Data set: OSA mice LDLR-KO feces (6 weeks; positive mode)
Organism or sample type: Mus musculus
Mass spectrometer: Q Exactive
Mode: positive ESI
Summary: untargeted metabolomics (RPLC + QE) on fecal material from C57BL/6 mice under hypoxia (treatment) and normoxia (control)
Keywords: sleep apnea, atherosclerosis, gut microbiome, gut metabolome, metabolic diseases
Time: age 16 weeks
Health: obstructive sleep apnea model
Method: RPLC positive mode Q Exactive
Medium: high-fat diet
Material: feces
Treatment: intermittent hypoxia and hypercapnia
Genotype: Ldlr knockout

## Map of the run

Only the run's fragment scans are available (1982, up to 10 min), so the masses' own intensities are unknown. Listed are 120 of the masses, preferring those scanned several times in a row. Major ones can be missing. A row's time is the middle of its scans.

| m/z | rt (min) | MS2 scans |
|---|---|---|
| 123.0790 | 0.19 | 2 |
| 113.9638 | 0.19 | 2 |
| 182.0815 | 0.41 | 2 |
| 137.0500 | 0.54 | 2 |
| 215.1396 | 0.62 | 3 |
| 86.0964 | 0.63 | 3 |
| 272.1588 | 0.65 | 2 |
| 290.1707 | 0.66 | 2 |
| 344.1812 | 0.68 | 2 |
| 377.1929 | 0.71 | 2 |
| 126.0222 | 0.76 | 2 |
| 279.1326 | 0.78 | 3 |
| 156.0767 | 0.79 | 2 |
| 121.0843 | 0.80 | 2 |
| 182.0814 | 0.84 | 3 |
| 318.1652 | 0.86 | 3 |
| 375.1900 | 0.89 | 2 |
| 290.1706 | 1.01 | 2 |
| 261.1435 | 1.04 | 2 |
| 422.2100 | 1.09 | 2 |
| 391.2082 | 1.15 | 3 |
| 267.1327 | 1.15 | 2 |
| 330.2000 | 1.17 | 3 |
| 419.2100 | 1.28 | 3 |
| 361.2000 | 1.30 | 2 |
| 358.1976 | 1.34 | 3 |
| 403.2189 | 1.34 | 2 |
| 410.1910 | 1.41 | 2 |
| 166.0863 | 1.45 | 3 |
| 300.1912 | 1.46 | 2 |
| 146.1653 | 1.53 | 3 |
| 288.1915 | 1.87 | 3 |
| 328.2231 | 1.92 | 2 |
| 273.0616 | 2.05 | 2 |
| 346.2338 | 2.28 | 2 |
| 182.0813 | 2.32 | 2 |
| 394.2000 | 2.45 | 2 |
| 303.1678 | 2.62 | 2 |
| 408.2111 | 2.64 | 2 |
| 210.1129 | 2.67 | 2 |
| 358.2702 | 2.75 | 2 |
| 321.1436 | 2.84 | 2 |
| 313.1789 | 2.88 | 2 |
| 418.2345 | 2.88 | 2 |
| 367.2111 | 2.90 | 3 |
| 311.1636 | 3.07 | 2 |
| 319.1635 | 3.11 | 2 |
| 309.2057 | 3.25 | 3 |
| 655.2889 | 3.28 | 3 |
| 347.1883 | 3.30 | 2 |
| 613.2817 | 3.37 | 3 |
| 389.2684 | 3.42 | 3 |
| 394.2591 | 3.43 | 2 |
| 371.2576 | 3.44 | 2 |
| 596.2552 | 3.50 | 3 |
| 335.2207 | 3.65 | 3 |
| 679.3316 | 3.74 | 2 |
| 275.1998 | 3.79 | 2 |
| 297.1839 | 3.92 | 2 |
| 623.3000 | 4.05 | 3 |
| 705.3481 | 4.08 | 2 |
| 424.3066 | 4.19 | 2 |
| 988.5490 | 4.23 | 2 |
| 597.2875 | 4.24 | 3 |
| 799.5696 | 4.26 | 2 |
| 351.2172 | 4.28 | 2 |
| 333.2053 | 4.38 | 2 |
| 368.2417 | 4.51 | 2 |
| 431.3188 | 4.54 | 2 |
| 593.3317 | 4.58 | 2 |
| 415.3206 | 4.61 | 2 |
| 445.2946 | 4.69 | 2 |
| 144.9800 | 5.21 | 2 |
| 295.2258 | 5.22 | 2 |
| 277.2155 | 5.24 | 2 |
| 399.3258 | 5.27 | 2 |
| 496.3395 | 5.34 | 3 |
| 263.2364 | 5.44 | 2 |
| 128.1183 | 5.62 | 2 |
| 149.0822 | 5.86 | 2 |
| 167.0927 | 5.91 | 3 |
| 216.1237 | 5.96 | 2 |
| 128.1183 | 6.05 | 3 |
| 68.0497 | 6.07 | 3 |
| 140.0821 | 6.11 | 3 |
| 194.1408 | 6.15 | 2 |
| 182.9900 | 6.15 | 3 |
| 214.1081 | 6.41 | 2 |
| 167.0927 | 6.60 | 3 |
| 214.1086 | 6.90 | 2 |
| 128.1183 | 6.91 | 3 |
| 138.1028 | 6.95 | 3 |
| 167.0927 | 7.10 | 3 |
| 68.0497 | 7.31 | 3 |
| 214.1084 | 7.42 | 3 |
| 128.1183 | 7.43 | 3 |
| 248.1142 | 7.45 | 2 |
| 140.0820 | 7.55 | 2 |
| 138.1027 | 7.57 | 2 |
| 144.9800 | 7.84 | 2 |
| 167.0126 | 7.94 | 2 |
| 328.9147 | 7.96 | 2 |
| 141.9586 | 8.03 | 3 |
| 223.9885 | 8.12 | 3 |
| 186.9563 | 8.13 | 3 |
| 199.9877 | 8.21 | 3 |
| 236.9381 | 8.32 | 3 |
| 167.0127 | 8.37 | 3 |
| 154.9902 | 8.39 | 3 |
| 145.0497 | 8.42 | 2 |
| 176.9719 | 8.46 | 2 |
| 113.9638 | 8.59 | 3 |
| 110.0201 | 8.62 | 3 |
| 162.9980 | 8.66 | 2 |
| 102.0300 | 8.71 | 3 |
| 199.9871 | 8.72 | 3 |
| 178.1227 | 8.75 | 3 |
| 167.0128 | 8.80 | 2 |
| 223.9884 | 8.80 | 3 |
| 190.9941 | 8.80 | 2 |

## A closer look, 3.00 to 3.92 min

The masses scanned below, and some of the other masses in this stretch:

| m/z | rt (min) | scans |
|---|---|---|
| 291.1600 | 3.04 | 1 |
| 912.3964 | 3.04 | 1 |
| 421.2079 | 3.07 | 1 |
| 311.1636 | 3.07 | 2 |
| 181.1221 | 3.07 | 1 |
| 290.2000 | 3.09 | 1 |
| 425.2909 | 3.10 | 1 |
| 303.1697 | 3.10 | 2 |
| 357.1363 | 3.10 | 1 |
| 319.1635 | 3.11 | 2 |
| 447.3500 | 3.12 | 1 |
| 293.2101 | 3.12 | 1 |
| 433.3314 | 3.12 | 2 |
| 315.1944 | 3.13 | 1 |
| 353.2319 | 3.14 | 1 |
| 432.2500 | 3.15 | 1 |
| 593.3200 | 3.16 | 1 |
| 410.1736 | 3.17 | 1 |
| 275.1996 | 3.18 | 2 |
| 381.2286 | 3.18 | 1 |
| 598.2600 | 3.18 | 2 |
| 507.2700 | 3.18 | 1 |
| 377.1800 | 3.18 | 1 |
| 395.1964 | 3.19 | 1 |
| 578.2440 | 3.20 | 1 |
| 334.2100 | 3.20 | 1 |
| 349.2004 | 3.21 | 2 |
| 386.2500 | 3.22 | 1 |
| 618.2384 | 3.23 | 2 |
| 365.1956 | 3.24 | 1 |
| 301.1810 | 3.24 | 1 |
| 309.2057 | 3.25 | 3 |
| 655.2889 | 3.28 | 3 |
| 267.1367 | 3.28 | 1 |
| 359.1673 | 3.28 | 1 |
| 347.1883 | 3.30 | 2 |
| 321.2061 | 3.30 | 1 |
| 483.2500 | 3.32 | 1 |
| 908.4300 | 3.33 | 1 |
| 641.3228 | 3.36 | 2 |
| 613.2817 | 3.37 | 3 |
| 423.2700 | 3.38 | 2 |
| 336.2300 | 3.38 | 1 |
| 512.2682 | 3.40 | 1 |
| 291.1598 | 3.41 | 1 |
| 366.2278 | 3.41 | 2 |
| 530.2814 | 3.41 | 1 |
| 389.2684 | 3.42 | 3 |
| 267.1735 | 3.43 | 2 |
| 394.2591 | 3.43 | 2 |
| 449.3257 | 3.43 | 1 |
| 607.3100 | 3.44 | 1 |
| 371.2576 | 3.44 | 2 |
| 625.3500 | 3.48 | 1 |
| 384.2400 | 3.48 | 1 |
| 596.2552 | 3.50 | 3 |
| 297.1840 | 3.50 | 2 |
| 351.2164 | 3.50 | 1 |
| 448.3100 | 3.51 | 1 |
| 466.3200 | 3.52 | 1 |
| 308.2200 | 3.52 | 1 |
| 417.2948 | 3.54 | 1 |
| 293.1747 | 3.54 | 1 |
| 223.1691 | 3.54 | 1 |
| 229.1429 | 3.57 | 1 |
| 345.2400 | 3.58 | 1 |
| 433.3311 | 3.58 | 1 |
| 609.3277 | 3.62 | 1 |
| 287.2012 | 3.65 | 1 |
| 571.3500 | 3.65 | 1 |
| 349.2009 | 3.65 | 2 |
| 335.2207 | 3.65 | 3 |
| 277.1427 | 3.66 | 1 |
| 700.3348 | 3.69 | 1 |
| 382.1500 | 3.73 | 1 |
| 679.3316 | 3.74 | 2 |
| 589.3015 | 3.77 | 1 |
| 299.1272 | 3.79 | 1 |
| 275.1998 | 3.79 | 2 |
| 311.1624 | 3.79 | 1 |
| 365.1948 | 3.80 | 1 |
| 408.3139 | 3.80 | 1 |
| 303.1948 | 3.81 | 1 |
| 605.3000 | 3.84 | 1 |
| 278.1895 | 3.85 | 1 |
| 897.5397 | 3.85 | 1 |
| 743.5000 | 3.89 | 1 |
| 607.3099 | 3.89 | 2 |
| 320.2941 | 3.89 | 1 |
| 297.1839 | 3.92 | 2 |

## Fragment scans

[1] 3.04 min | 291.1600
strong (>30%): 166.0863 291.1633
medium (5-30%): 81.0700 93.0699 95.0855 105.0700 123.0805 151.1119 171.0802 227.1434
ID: Composition C17H23O4+; not identified further.
Peak formulas, by exact mass: m/z 227.1434 C16H19O+ (loss of CH2O2 + H2O); m/z 171.0802 C12H11O+; m/z 151.1119 C10H15O+; m/z 123.0805 C8H11O+; m/z 105.0700 C8H9+; m/z 95.0855 C7H11+; m/z 93.0699 C7H9+; m/z 81.0700 C6H9+

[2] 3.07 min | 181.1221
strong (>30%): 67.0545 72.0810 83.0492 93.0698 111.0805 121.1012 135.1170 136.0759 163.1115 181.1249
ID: Neutral losses: H2O to 163.1115, CH2O2 to 135.1170, C2H4O2 to 121.1012. Low-mass fragments fit 135.1170 C10H15+, 121.1012 C9H13+, 93.0698 C7H9+, 72.0810 C4H10N+, 67.0545 C5H7+.

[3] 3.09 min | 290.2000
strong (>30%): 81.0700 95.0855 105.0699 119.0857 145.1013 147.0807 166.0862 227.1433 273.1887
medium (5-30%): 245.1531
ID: Low-mass fragments fit 95.0855 C7H11+, 81.0700 C6H9+.

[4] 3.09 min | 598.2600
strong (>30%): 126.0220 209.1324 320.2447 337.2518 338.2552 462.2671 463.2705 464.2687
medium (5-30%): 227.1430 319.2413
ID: Tentative composition C26H46NO10S2+. What was isolated is the M+2 isotope of that ion.

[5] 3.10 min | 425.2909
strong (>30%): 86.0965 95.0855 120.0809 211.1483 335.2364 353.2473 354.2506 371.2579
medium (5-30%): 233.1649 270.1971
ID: Neutral losses: 3 H2O to 371.2579. Low-mass fragments fit 120.0809 C8H10N+, 95.0855 C7H11+, 86.0965 C5H12N+. Commonly read as 120.0809 (phenylalanine immonium), 86.0965 (leucine or isoleucine immonium), though other structures fit.

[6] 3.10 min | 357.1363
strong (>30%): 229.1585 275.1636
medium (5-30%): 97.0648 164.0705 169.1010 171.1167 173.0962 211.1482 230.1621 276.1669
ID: Low-mass fragments fit 171.1167 C13H15+, 169.1010 C13H13+. Formula candidates: C13H27ClN2O5P+, score 0.10.

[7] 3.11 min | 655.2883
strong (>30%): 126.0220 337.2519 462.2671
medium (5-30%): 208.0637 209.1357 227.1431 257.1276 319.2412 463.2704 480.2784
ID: C28H51N2O11S2+; most likely C28H47NO11S2 as [M+NH4]+. No structure assigned.
Peak formulas, by exact mass: m/z 257.1276 C15H17N2O2+; m/z 227.1431 C16H19O+; m/z 209.1357 C13H21S+; m/z 208.0637 C7H14NO4S+; m/z 126.0220 C2H8NO3S+

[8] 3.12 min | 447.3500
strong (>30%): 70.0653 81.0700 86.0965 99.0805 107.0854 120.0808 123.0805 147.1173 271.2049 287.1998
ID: Low-mass fragments fit 147.1173 C11H15+, 120.0808 C8H10N+, 107.0854 C8H11+, 86.0965 C5H12N+, 81.0700 C6H9+, 70.0653 C4H8N+. Commonly read as 120.0808 (phenylalanine immonium), 86.0965 (leucine or isoleucine immonium), 70.0653 (proline immonium), though other structures fit.

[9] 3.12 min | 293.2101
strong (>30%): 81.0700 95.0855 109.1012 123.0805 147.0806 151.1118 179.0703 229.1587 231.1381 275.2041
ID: Formula candidates: C18H29O3+, score 0.55. Under C18H29O3+: fragments: 231.1381 C15H19O2+, 229.1587 C16H21O+, 179.0703 C10H11O3+, 151.1118 C10H15O+, 147.0806 C10H11O+, 123.0805 C8H11O+, 109.1012 C8H13+, 95.0855 C7H11+, 81.0700 C6H9+. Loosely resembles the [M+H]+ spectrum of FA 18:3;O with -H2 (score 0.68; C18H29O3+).

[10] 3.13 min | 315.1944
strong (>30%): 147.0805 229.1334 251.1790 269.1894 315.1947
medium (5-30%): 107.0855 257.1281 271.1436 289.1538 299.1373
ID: Composition C20H27O3+; not identified further.
Peak formulas, by exact mass: m/z 315.1947 precursor; m/z 269.1894 C19H25O+ (loss of CH2O2); m/z 251.1790 C19H23+ (loss of CH2O2 + H2O); m/z 147.0805 C10H11O+; m/z 107.0855 C8H11+

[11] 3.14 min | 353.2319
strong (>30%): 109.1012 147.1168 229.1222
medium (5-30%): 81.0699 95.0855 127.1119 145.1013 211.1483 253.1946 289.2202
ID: C20H33O5+; most likely C20H32O5 as [M+H]+. No structure assigned.
Peak formulas, by exact mass: m/z 253.1946 C19H25+; m/z 147.1168 C11H15+; m/z 145.1013 C11H13+; m/z 127.1119 C8H15O+; m/z 109.1012 C8H13+; m/z 95.0855 C7H11+; m/z 81.0699 C6H9+

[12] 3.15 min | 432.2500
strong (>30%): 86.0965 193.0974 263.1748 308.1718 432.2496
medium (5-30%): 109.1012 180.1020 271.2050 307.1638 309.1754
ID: Low-mass fragments fit 109.1012 C8H13+, 86.0965 C5H12N+. Commonly read as 86.0965 (leucine or isoleucine immonium), though other structures fit. Formula candidates: C23H34N3O5+, score 0.08.

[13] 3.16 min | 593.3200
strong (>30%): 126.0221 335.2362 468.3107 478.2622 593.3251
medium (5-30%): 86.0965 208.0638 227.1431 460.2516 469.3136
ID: Low-mass fragments fit 86.0965 C5H12N+. Commonly read as 86.0965 (leucine or isoleucine immonium), though other structures fit.

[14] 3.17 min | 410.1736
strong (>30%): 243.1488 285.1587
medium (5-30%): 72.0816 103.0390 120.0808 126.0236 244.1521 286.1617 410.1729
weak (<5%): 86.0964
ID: Tentative composition C19H28N3O5S+.
Peak formulas, by exact mass: m/z 410.1729 precursor; m/z 285.1587 C17H21N2O2+; m/z 243.1488 C15H19N2O+; m/z 120.0808 C8H10N+; m/z 103.0390 C4H7O3+; m/z 86.0964 C5H12N+; m/z 72.0816 C4H10N+

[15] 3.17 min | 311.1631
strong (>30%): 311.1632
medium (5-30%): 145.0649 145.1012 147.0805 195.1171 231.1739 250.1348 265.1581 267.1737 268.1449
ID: Composition C20H23O3+; not identified further. A better scan would help confirm this.
Peak formulas, by exact mass: m/z 311.1632 precursor; m/z 268.1449 C18H20O2+•; m/z 267.1737 C19H23O+ (loss of CO2); m/z 265.1581 C19H21O+ (loss of CH2O2); m/z 250.1348 C18H18O+•; m/z 195.1171 C15H15+; m/z 147.0805 C10H11O+; m/z 145.1012 C11H13+; m/z 145.0649 C10H9O+

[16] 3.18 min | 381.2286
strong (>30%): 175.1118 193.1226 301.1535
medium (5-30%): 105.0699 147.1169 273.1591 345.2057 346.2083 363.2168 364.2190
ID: Tentative composition C21H33O6+. This ion alone may not settle the call.
Peak formulas, by exact mass: m/z 363.2168 C21H31O5+ (loss of H2O); m/z 345.2057 C21H29O4+ (loss of 2 H2O); m/z 193.1226 C12H17O2+; m/z 175.1118 C12H15O+; m/z 147.1169 C11H15+; m/z 105.0699 C8H9+

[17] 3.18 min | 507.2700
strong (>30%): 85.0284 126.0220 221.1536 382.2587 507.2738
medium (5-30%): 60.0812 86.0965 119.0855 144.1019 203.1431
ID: C23H43N2O8S+; most likely C23H42N2O8S as [M+H]+. No structure assigned.
Peak formulas, by exact mass: m/z 507.2738 precursor; m/z 382.2587 C21H36NO5+; m/z 221.1536 C14H21O2+; m/z 203.1431 C14H19O+; m/z 144.1019 C7H14NO2+; m/z 126.0220 C2H8NO3S+; m/z 119.0855 C9H11+; m/z 86.0965 C5H12N+; m/z 85.0284 C4H5O2+; m/z 60.0812 C3H10N+
Chance of each structure for C23H42N2O8S [M+H]+: 0.11 C[N+](C)(C)CC(CC(=O)[O-])OC(=O)CCCCCCCC=CCCCC(=O)NCCS(=O)(=O)O (in silico); 0.89 none of these

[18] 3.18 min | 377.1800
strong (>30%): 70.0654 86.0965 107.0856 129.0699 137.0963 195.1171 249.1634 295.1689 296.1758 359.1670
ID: Low-mass fragments fit 129.0699 C10H9+, 107.0856 C8H11+, 86.0965 C5H12N+, 70.0654 C4H8N+. Commonly read as 86.0965 (leucine or isoleucine immonium), 70.0654 (proline immonium), though other structures fit.

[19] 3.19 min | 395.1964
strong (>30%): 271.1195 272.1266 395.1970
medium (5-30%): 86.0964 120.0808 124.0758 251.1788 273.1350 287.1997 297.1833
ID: Tentative composition C23H27N2O4+.
Peak formulas, by exact mass: m/z 395.1970 precursor; m/z 297.1833 C20H25O2+ (loss of C3H2N2O2); m/z 273.1350 C16H19NO3+•; m/z 272.1266 C16H18NO3+; m/z 271.1195 C16H17NO3+•; m/z 251.1788 C19H23+; m/z 124.0758 C7H10NO+; m/z 120.0808 C8H10N+; m/z 86.0964 C5H12N+

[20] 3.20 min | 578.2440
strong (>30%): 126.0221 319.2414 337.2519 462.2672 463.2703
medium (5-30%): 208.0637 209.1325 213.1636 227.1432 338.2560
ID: Tentatively 3-Sulfocholyltaurine, CC(CCC(=O)NCCS(=O)(=O)O)C1CCC2C3C(O)CC4CC(OS(=O)(=O)O)CCC4(C)C3CC(O)C12C or a related isomer (C26H45NO10S2, [M+H-H2O]+). Class: Steroids and steroid derivatives.
Peak formulas, by exact mass: m/z 337.2519 C24H33O+; m/z 319.2414 C24H31+; m/z 227.1432 C16H19O+; m/z 213.1636 C16H21+; m/z 209.1325 C16H17+; m/z 208.0637 C7H14NO4S+; m/z 126.0221 C2H8NO3S+
Chance of each structure: 0.20 3-Sulfocholyltaurine, CC(CCC(=O)NCCS(=O)(=O)O)C1CCC2C3C(O)CC4CC(OS(=O)(=O)O)CCC4(C)C3CC(O)C12C as [M+H-H2O]+; 0.07 CC(CCC(=O)NCCS(=O)(=O)O)C1CCC2C3C(OS(=O)(=O)O)CC4CC(O)CCC4(C)C3CC(O)C12C as [M+H-H2O]+; 0.06 CC(CCC(=O)NCCS(=O)(=O)O)C1CCC2C3C(O)C=C4CC(OS(=O)(=O)O)CCC4(C)C3CCC12C as [M+H]+; 0.67 none of these

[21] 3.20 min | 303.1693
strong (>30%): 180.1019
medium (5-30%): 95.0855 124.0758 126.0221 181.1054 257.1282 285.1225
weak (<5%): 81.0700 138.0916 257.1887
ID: Tentative composition C17H23N2O3+.
Peak formulas, by exact mass: m/z 257.1282 C15H17N2O2+ (loss of C2H6O); m/z 180.1019 C10H14NO2+; m/z 124.0758 C7H10NO+; m/z 95.0855 C7H11+

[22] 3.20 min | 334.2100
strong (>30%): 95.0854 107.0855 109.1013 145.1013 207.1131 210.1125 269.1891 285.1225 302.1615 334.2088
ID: Composition C20H29O4+; not identified further. What was isolated is the M+1 isotope of that ion.

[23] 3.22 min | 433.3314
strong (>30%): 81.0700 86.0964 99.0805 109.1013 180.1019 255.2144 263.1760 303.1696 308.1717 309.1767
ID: Low-mass fragments fit 109.1013 C8H13+, 86.0964 C5H12N+, 81.0700 C6H9+. Commonly read as 86.0964 (leucine or isoleucine immonium), though other structures fit.

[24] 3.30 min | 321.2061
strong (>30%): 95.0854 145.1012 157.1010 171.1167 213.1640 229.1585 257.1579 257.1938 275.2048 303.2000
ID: Low-mass fragments fit 171.1167 C13H15+, 157.1010 C12H13+, 145.1012 C11H13+, 95.0854 C7H11+.

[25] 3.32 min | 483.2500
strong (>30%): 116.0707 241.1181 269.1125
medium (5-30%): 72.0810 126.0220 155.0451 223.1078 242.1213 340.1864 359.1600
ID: Low-mass fragments fit 116.0707 C5H10NO2+, 72.0810 C4H10N+.

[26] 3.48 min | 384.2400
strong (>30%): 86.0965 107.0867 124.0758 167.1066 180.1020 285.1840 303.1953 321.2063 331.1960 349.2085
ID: Composition C20H34NO6+; not identified further.
Peak formulas, by exact mass: m/z 321.2063 C19H29O4+ (loss of CH5NO2); m/z 303.1953 C19H27O3+; m/z 285.1840 C19H25O2+; m/z 180.1020 C10H14NO2+; m/z 167.1066 C10H15O2+; m/z 107.0867 C8H11+

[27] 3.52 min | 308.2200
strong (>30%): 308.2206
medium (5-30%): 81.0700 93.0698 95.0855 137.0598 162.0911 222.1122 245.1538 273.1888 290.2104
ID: Composition C18H30NO3+; not identified further.
Peak formulas, by exact mass: m/z 308.2206 precursor; m/z 290.2104 C18H28NO2+ (loss of H2O); m/z 245.1538 C16H21O2+; m/z 222.1122 C12H16NO3+ (loss of C6H14); m/z 162.0911 C10H12NO+; m/z 137.0598 C8H9O2+; m/z 95.0855 C7H11+; m/z 93.0698 C7H9+; m/z 81.0700 C6H9+

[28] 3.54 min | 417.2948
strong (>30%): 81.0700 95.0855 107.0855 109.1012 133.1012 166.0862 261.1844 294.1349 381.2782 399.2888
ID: Low-mass fragments fit 133.1012 C10H13+, 109.1012 C8H13+, 107.0855 C8H11+, 95.0855 C7H11+, 81.0700 C6H9+.

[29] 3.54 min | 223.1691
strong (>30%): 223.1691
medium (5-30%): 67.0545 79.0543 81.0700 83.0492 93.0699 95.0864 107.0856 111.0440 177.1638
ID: C14H23O2+; most likely C14H22O2 as [M+H]+. No structure assigned.
Peak formulas, by exact mass: m/z 223.1691 precursor; m/z 177.1638 C13H21+ (loss of CH2O2); m/z 111.0440 C6H7O2+; m/z 107.0856 C8H11+; m/z 95.0864 C7H11+; m/z 93.0699 C7H9+; m/z 83.0492 C5H7O+; m/z 81.0700 C6H9+; m/z 79.0543 C6H7+; m/z 67.0545 C5H7+

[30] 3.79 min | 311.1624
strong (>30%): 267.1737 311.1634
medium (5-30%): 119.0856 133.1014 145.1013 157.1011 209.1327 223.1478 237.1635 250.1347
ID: Tentative composition C20H23O3+. The call may need more than this one scan.
Peak formulas, by exact mass: m/z 311.1634 precursor; m/z 267.1737 C19H23O+ (loss of CO2); m/z 250.1347 C18H18O+•; m/z 237.1635 C18H21+ (loss of C2H2O3); m/z 223.1478 C17H19+ (loss of C3H4O3); m/z 209.1327 C16H17+; m/z 157.1011 C12H13+; m/z 145.1013 C11H13+; m/z 133.1014 C10H13+; m/z 119.0856 C9H11+

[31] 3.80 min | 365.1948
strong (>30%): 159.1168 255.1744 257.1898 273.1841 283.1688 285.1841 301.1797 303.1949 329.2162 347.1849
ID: C20H29O6+; most likely C20H28O6 as [M+H]+. No structure assigned.
Peak formulas, by exact mass: m/z 347.1849 C20H27O5+ (loss of H2O); m/z 303.1949 C19H27O3+ (loss of CH2O3); m/z 301.1797 C19H25O3+ (loss of CH2O2 + H2O); m/z 285.1841 C19H25O2+ (loss of CH4O4); m/z 283.1688 C19H23O2+; m/z 273.1841 C18H25O2+ (loss of C2H4O4); m/z 257.1898 C18H25O+; m/z 255.1744 C18H23O+; m/z 159.1168 C12H15+

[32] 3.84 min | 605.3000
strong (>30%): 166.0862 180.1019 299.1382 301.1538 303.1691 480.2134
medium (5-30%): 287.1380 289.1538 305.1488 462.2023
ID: C33H41N4O7+; most likely C33H40N4O7 as [M+H]+. No structure assigned. Class: Tetrapyrroles and derivatives.
Peak formulas, by exact mass: m/z 462.2023 C26H28N3O5+; m/z 305.1488 C16H21N2O4+; m/z 303.1691 C17H23N2O3+; m/z 301.1538 C17H21N2O3+; m/z 299.1382 C17H19N2O3+; m/z 289.1538 C16H21N2O3+; m/z 287.1380 C16H19N2O3+; m/z 180.1019 C10H14NO2+; m/z 166.0862 C9H12NO2+

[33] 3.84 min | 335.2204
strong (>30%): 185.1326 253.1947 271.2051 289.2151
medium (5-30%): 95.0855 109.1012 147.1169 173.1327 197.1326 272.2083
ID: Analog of 7beta,18-Dihydroxykaurenolide (C=C1CC23CC1CCC2C1(C)CCCC2(CO)C(=O)OC(C21)C3O); mass difference +2.0157, +H2. Formula C20H30O4, [M+H]+. The link is tentative.
Peak formulas, by exact mass: m/z 289.2151 C19H29O2+ (loss of CH2O2); m/z 271.2051 C19H27O+ (loss of CH2O2 + H2O); m/z 253.1947 C19H25+; m/z 185.1326 C14H17+; m/z 173.1327 C13H17+; m/z 147.1169 C11H15+; m/z 109.1012 C8H13+; m/z 95.0855 C7H11+

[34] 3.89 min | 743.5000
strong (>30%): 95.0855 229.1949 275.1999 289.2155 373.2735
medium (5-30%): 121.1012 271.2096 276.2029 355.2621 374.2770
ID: Low-mass fragments fit 121.1012 C9H13+, 95.0855 C7H11+.

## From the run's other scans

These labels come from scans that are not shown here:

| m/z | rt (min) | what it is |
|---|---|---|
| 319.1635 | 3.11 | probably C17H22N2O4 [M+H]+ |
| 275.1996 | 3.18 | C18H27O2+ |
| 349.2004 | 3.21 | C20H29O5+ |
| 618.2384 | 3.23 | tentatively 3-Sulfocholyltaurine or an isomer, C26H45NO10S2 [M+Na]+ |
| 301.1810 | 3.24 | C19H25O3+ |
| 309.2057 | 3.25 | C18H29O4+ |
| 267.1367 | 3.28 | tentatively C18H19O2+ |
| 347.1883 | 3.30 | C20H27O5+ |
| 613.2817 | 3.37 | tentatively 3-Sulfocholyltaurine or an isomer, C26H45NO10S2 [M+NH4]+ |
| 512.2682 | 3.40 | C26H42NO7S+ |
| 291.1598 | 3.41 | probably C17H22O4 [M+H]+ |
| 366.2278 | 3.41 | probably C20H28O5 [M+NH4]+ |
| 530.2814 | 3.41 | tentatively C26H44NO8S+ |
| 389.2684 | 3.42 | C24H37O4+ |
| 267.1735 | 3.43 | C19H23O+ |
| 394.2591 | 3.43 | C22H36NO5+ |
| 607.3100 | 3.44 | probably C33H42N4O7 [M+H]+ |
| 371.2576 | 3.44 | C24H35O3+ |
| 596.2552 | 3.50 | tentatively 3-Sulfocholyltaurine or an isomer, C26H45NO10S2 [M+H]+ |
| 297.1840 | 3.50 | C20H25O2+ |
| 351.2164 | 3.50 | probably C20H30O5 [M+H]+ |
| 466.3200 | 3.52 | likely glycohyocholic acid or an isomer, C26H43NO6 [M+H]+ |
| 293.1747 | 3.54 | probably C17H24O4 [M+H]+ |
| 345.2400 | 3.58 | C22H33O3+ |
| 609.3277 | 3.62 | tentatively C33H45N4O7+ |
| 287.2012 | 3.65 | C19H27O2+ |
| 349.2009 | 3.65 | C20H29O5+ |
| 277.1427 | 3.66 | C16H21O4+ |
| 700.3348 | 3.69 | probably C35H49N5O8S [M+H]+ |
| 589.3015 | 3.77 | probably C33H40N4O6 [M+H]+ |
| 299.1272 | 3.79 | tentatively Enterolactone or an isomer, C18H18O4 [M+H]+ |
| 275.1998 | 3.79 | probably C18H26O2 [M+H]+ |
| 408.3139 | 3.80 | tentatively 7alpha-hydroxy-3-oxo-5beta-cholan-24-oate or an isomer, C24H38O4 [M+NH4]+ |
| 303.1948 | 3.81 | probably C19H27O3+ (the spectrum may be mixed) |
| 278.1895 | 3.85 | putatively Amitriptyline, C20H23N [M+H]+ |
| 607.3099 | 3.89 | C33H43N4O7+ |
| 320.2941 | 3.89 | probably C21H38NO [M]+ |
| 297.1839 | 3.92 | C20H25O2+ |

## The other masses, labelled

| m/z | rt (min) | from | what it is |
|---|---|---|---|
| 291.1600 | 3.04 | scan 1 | C17H23O4+ |
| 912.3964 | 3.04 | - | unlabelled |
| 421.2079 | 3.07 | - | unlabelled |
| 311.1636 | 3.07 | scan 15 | probably C20H23O3+ |
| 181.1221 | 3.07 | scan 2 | unlabelled |
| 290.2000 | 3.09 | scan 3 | unlabelled |
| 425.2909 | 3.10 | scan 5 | unlabelled |
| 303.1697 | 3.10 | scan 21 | tentatively C17H23N2O3+ |
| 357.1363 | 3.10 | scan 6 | unlabelled |
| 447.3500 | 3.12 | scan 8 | unlabelled |
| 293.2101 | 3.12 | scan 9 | unlabelled |
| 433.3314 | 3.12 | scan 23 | unlabelled |
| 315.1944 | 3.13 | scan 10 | C20H27O3+ |
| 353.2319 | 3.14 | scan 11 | probably C20H32O5 [M+H]+ |
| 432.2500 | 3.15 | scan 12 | unlabelled |
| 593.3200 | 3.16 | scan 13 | unlabelled |
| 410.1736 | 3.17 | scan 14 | tentatively C19H28N3O5S+ |
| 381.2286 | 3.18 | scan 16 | tentatively C21H33O6+ |
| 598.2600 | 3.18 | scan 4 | perhaps an isotope peak of C26H46NO10S2+ |
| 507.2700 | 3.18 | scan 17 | probably C23H42N2O8S [M+H]+ |
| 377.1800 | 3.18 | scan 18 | unlabelled |
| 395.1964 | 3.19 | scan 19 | tentatively C23H27N2O4+ |
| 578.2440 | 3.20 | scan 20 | tentatively 3-Sulfocholyltaurine or an isomer, C26H45NO10S2 [M+H-H2O]+ |
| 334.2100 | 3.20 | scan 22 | perhaps an isotope peak of C20H29O4+ |
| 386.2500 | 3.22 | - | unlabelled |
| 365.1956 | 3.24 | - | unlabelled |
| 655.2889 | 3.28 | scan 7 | probably C28H47NO11S2 [M+NH4]+ |
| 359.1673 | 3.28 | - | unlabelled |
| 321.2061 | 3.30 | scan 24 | unlabelled |
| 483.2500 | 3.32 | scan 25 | unlabelled |
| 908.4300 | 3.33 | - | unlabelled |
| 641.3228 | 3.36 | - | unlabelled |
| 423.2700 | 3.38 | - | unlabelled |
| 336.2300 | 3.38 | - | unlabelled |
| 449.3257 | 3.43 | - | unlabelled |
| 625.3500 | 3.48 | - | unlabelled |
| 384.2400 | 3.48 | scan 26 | C20H34NO6+ |
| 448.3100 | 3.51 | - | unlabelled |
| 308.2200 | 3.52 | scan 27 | C18H30NO3+ |
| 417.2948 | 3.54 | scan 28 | unlabelled |
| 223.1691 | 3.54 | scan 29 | probably C14H22O2 [M+H]+ |
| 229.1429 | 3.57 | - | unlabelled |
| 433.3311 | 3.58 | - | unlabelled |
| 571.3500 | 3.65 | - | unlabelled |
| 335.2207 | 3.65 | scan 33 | probably C20H30O4 [M+H]+ |
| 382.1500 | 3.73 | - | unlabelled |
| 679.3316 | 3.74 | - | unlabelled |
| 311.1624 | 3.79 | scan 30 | tentatively C20H23O3+ |
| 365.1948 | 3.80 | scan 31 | probably C20H28O6 [M+H]+ |
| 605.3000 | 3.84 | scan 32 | probably C33H40N4O7 [M+H]+ |
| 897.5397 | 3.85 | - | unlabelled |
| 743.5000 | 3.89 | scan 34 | unlabelled |